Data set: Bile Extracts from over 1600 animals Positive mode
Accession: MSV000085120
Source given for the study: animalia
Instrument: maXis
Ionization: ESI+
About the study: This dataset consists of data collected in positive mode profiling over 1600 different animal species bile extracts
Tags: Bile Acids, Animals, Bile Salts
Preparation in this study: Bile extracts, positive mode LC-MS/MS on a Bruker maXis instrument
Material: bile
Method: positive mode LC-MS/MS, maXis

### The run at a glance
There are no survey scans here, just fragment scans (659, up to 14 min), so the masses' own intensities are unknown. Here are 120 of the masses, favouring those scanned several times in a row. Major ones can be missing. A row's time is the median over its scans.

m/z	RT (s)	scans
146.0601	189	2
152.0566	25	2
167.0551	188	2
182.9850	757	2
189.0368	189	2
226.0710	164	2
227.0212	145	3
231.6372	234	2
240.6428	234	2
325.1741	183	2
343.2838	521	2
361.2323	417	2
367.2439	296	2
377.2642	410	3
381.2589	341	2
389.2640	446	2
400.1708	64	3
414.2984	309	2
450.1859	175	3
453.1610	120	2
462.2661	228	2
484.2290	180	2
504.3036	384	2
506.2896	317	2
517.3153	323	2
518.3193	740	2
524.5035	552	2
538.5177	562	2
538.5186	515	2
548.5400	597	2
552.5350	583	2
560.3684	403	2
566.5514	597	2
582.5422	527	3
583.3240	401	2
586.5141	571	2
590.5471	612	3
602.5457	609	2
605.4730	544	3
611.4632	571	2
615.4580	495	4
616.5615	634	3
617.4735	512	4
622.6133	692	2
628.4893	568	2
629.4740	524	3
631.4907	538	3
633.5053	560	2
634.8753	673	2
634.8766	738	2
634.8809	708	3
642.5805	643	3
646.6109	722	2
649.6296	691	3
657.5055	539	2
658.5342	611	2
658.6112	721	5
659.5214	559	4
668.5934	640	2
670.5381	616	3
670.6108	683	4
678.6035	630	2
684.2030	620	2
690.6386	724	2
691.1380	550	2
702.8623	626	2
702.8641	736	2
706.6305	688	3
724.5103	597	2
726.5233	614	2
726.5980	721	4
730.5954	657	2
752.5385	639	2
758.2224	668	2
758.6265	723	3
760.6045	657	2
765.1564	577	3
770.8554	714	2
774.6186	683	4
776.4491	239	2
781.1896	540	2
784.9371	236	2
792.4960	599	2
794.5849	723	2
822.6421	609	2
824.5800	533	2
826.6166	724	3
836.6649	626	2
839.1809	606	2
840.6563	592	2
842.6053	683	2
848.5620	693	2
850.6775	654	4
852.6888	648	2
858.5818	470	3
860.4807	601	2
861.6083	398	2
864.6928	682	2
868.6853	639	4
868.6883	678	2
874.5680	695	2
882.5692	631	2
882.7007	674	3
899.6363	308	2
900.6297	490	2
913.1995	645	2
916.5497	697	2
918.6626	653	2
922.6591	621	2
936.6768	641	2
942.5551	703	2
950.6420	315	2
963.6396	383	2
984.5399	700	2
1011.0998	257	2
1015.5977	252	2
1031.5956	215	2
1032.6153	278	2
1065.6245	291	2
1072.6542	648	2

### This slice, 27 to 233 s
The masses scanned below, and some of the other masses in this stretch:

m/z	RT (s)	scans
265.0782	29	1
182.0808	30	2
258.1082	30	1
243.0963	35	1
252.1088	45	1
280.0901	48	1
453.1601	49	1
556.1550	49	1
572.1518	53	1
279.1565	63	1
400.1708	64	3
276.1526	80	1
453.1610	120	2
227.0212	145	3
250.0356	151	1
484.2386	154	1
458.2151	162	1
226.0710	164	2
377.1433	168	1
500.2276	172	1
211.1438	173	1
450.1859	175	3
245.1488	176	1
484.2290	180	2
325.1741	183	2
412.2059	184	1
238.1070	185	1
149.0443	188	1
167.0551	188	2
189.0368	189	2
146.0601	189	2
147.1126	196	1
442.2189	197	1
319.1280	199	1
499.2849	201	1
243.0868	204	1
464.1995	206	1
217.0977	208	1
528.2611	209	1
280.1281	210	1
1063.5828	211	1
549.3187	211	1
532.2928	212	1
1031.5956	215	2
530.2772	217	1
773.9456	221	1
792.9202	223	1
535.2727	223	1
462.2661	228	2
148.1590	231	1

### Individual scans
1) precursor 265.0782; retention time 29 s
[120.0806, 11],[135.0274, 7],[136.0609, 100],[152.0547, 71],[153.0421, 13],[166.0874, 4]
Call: Ion formula probably C10H14N2NaO5+. This ion alone may not settle the call.
Peak formulas, by exact mass:
  120.0806 C8H10N+ loss of C2H4NNaO5
  135.0274 C4H7O5+ loss of C6H7N2Na
  136.0609 C4H10NO4+ loss of C6H4NNaO
  152.0547 C4H10NO5+ loss of C6H4NNa
  166.0874 C9H12NO2+ loss of CH2NNaO3

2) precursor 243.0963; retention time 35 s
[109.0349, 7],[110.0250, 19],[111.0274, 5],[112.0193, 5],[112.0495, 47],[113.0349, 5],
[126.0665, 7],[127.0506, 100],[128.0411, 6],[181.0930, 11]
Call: Tentatively 5-Methyl-3-deoxyuridine, Cc1cn(C2OC(CO)CC2O)c(=O)[nH]c1=O or a related isomer (C10H14N2O5, [M+H]+). This scan alone may not settle the call.
Peak formulas, by exact mass:
  110.0250 C5H4NO2+ loss of C5H11NO3
  113.0349 C4H5N2O2+ loss of C6H10O3
  127.0506 C5H7N2O2+ loss of C5H8O3

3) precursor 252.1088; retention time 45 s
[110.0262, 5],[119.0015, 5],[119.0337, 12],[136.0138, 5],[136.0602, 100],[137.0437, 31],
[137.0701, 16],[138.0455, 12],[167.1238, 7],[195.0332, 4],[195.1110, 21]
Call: [M+H]+ of C10H13N5O3; best candidate, uncertain: Deoxyadenosine, Nc1ncnc2c1ncn2C1CC(O)C(CO)O1.
Possible structures for C10H13N5O3 [M+H]+ (probability):
  Deoxyadenosine, Nc1ncnc2c1ncn2C1CC(O)C(CO)O1, p=0.52
  cordycepin, Nc1ncnc2c1ncn2C1OC(CO)CC1O, p=0.10
  5'-deoxyadenosine, CC1OC(n2cnc3c(N)ncnc32)C(O)C1O, p=0.07
  other, p=0.31
Peak formulas, by exact mass:
  119.0337 C5H3N4+ loss of C5H11NO3
  136.0602 C5H6N5+ loss of C5H8O3
  137.0437 C5H5N4O+ loss of C5H9NO2
  137.0701 C7H9N2O+ loss of C3H5N3O2

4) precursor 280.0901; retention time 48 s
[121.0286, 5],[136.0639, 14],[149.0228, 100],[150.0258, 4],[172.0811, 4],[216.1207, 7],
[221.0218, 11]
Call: Ion formula probably C8H20NNaO6P+. This scan alone may not settle the call.

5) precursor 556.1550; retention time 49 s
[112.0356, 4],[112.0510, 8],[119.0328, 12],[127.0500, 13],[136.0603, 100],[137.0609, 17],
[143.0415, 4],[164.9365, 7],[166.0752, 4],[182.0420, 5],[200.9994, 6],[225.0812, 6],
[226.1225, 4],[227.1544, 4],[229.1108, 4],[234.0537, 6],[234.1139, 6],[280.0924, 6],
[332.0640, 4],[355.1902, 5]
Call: [M+H]+ of C20H26N7O10P; best candidate, uncertain: Cc1cn(C2CC(OP(=O)(O)OCC3OC(n4cnc5c(N)ncnc54)CC3O)C(CO)O2)c(=O)[nH]c1=O.
Possible structures for C20H26N7O10P [M+H]+ (probability):
  Cc1cn(C2CC(OP(=O)(O)OCC3OC(n4cnc5c(N)ncnc54)CC3O)C(CO)O2)c(=O)[nH]c1=O, p=0.57
  other, p=0.43
Peak formulas, by exact mass:
  119.0328 C4H7O4+

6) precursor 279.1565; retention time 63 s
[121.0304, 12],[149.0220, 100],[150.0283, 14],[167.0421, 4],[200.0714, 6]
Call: C16H23O4+; most likely C16H22O4 as [M+H]+. No structure assigned. Likely class: Benzene and substituted derivatives.
Possible structures for C16H22O4 [M+H]+ (probability):
  Dibutyl phthalate, CCCCOC(=O)c1ccccc1C(=O)OCCCC, p=0.34
  Diisobutyl phthalate, CC(C)COC(=O)c1ccccc1C(=O)OCC(C)C, p=0.06
  other, p=0.60
Peak formulas, by exact mass:
  149.0220 C8H5O3+ loss of C8H18O

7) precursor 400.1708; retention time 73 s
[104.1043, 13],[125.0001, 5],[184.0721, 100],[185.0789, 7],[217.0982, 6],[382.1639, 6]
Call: Ion formula probably C15H31NO9P+. Likely class: Glycerophospholipids.
Peak formulas, by exact mass:
  125.0001 C2H6O4P+
  184.0721 C5H15NO4P+
  185.0789 C9H13O4+
  217.0982 C10H18O3P+ loss of C5H13NO6
  382.1639 C15H29NO8P+ loss of H2O

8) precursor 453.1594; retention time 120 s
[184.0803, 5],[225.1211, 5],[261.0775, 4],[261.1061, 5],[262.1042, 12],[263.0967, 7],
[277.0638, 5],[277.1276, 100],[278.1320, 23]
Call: C19H25N4O9+; most likely C19H24N4O9 as [M+H]+. No structure assigned. Likely class: Organooxygen compounds.
Peak formulas, by exact mass:
  184.0803 C5H14NO6+
  225.1211 C11H17N2O3+
  263.0967 C8H15N4O6+ loss of C11H10O3
  277.0638 C9H13N2O8+ loss of C10H12N2O

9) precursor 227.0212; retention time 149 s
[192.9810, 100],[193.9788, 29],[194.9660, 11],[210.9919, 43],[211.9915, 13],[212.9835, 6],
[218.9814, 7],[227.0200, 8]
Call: Reads as inorganic or metal-containing ion.

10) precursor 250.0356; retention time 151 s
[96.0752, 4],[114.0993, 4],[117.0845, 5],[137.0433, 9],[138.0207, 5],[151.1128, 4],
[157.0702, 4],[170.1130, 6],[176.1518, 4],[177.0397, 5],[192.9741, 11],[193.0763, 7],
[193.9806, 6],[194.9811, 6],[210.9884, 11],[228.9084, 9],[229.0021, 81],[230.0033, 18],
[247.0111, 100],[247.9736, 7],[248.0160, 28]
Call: Candidate ion formulas, none certain: C11H8NO6+, score 0.21.

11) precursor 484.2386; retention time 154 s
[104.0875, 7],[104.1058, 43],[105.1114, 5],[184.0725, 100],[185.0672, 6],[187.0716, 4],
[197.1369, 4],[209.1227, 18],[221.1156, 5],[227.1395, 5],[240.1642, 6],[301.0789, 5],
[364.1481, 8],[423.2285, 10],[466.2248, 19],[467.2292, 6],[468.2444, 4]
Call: Mass differences fit H2O to 466.2248. Small ions: 104.1058 C5H14NO+. Commonly read as 104.1058 (choline), though other structures fit.

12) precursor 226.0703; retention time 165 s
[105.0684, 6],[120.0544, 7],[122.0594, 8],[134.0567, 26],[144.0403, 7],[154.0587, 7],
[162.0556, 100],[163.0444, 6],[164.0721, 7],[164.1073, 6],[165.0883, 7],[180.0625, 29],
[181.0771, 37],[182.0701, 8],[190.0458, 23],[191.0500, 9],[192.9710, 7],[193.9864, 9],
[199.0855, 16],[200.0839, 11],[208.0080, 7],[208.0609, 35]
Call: Ion formula C10H12NO5+; adduct and structure open. This scan alone may not settle the call.

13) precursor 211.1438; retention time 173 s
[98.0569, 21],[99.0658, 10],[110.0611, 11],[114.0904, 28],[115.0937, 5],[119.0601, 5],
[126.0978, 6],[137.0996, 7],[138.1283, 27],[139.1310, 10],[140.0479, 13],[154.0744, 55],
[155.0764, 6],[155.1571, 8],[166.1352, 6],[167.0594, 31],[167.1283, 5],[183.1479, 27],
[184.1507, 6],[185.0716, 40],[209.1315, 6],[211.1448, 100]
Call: C11H19N2O2+; most likely C11H18N2O2 as [M+H]+. No structure assigned.

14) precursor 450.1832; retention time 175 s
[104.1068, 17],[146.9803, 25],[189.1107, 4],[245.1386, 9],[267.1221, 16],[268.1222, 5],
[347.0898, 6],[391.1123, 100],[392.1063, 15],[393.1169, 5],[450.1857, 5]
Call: Likely the lipid LPC 9:1;O2 (C17H34NO9P, [M+Na]+).
Peak formulas, by exact mass:
  104.1068 C5H14NO+
  146.9803 C2H5NaO4P+
  189.1107 C9H17O4+
  245.1386 C12H21O5+
  391.1123 C14H25NaO9P+ loss of C3H9N
  392.1063 C13H24NNaO9P+ loss of C4H10
  450.1857 C17H34NNaO9P+ precursor

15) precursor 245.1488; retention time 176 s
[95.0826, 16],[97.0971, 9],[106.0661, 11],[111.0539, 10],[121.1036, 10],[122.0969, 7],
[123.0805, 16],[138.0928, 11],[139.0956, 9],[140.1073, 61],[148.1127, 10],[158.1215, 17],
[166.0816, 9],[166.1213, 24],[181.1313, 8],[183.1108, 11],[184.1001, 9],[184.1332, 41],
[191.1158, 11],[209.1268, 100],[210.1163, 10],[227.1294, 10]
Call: Ion formula probably C11H21N2O4+.
Peak formulas, by exact mass:
  106.0661 C7H8N+
  111.0539 C5H7N2O+ loss of C6H14O3
  122.0969 C8H12N+ loss of C3H9NO4
  123.0805 C8H11O+ loss of C3H10N2O3
  140.1073 C8H14NO+ loss of C3H7NO3
  148.1127 C10H14N+
  166.1213 C10H16NO+ loss of CH5NO3
  181.1313 C10H17N2O+ loss of CH2O2 + H2O
  183.1108 C9H15N2O2+ loss of C2H6O2
  184.1332 C10H18NO2+ loss of CH3NO2
  191.1158 C11H15N2O+ loss of 3 H2O
  209.1268 C11H17N2O2+ loss of 2 H2O

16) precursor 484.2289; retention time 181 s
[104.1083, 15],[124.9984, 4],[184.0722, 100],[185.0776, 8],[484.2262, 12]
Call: C20H39NO10P+; most likely C20H38NO10P as [M+H]+. No structure assigned. Likely class: Glycerophospholipids.
Possible structures for C20H38NO10P [M+H]+ (probability):
  CCCCCC(=O)OCC(COP(=O)([O-])OCC[N+](C)(C)C)OC(=O)CCCCC(=O)O (in silico), p=0.04
  CCCCCCC(=O)OCC(COP(=O)([O-])OCC[N+](C)(C)C)OC(=O)CCCC(=O)O (in silico), p=0.04
  CCCCCC(=O)OC(COC(=O)CCCCC(=O)O)COP(=O)([O-])OCC[N+](C)(C)C (in silico), p=0.03
  other, p=0.89
Peak formulas, by exact mass:
  104.1083 C5H14NO+
  124.9984 C2H6O4P+
  184.0722 C5H15NO4P+
  484.2262 C20H39NO10P+ precursor

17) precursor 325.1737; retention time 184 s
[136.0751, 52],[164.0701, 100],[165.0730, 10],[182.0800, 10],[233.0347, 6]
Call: Ion formula probably C16H25N2O5+. This spectrum alone may not be enough to confirm it.
Peak formulas, by exact mass:
  136.0751 C8H10NO+ loss of C8H15NO4
  164.0701 C9H10NO2+ loss of C7H15NO3
  182.0800 C9H12NO3+ loss of C7H13NO2

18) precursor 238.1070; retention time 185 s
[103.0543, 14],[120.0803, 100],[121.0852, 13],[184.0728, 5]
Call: [M+H]+ of C12H15NO4, probably N-lactoyl-phenylalanine, CC(O)C(=O)NC(Cc1ccccc1)C(=O)O. Likely class: Carboxylic acids and derivatives.
Possible structures for C12H15NO4 [M+H]+ (probability):
  N-lactoyl-phenylalanine, CC(O)C(=O)NC(Cc1ccccc1)C(=O)O, p=0.89
  other, p=0.11
Peak formulas, by exact mass:
  103.0543 C8H7+ loss of C4H9NO4
  120.0803 C8H10N+ phenylalanine immonium

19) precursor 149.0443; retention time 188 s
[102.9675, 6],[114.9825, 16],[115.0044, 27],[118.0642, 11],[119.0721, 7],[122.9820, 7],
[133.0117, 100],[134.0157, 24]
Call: Ion formula probably C4H6N4NaO+. This scan alone may not settle the call.

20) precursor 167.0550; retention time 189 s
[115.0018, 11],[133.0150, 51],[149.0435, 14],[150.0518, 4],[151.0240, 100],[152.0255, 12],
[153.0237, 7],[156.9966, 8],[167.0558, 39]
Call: Ion formula probably C5H11O6+. This scan alone may not settle the call.
Possible structures for C5H10O6 [M+H]+ (probability):
  Xylonic acid, O=C(O)C(O)C(O)C(O)CO, p=0.25
  Xylan,Birch, OC1OC(O)C(O)C(O)C1O, p=0.03
  other, p=0.72
Peak formulas, by exact mass:
  115.0018 C4H3O4+
  149.0435 C5H9O5+ loss of H2O
  151.0240 C4H7O6+ loss of CH4
  167.0558 C5H11O6+ precursor

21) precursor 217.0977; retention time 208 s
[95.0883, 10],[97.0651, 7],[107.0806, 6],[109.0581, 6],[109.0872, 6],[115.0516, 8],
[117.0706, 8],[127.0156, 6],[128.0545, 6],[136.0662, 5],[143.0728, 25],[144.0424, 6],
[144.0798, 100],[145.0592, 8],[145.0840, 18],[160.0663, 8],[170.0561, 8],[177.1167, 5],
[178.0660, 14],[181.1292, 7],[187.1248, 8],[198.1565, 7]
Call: C12H13N2O2+; most likely C12H12N2O2 as [M+H]+. No structure assigned.
Peak formulas, by exact mass:
  97.0651 C6H9O+ loss of C6H4N2O
  115.0516 C4H7N2O2+ loss of C8H6
  117.0706 C9H9+ loss of C3H4N2O2
  144.0424 C9H6NO+ loss of C3H7NO
  144.0798 C10H10N+ loss of C2H3NO2

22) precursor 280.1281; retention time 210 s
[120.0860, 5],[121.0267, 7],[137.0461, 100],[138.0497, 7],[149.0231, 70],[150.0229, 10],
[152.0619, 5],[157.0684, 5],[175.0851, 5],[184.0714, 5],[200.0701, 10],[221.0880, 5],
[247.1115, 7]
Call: Candidate ion formulas, none certain: C13H18N3O4+, score 0.27.

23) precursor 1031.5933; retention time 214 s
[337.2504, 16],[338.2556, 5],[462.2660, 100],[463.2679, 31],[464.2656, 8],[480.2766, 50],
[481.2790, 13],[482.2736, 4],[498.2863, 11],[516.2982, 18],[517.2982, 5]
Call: Ion formula C52H91N2O14S2+; adduct and structure open. This scan alone may not settle the call.

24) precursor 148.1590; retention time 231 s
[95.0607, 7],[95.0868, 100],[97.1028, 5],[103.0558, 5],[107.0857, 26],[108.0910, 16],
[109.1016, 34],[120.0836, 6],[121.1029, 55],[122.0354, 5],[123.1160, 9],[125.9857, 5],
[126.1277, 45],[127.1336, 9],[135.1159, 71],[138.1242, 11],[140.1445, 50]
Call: Unassigned.

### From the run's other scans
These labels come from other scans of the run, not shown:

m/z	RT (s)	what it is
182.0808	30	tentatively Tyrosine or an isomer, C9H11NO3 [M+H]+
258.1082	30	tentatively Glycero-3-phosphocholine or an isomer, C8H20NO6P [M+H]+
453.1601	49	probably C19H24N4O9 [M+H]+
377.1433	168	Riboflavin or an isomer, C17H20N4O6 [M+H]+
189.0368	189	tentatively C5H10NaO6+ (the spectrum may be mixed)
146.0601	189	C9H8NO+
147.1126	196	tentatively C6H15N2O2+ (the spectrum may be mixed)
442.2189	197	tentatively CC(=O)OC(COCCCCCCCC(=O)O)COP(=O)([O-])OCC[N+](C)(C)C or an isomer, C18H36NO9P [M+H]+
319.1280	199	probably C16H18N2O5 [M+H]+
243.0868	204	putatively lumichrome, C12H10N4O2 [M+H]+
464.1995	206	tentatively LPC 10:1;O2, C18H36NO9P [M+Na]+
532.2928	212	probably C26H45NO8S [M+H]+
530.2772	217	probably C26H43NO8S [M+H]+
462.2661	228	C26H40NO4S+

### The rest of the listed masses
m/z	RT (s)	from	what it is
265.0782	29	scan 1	tentatively C10H14N2NaO5+
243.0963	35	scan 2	tentatively 5-Methyl-3-deoxyuridine or an isomer, C10H14N2O5 [M+H]+
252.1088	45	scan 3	tentatively Deoxyadenosine, C10H13N5O3 [M+H]+
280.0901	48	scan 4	tentatively C8H20NNaO6P+
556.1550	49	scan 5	tentatively Cc1cn(C2CC(OP(=O)(O)OCC3OC(n4cnc5c(N)ncnc54)CC3O)C(CO)O2)c(=O)[nH]c1=O, C20H26N7O10P [M+H]+
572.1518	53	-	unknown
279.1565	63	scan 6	probably C16H22O4 [M+H]+
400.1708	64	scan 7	tentatively C15H31NO9P+
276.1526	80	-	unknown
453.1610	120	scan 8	probably C19H24N4O9 [M+H]+
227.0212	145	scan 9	probably an inorganic or metal-containing ion
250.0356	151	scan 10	unknown
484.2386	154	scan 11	unknown
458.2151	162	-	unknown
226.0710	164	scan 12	probably C10H12NO5+
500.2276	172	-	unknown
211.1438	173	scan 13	probably C11H18N2O2 [M+H]+
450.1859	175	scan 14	likely LPC 9:1;O2, C17H34NO9P [M+Na]+
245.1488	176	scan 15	tentatively C11H21N2O4+
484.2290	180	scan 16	probably C20H38NO10P [M+H]+
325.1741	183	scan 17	tentatively C16H25N2O5+
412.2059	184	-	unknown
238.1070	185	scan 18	likely N-lactoyl-phenylalanine, C12H15NO4 [M+H]+
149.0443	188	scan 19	tentatively C4H6N4NaO+
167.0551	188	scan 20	tentatively C5H11O6+
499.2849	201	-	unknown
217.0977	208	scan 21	probably C12H12N2O2 [M+H]+
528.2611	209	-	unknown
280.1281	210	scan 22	unknown
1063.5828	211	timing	probably [2M+H]+ of the molecule that gives 532.2928 (C26H45NO8S)
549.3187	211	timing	probably [M+NH4]+ of the molecule that gives 532.2928 (C26H45NO8S)
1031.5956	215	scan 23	probably C52H91N2O14S2+
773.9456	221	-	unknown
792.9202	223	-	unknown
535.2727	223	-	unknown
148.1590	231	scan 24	unknown

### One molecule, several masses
- At 212 s, 3 masses probably come from one molecule, C26H45NO8S: 532.2928 [M+H]+, 549.3187 [M+NH4]+ and 1063.5828 [2M+H]+.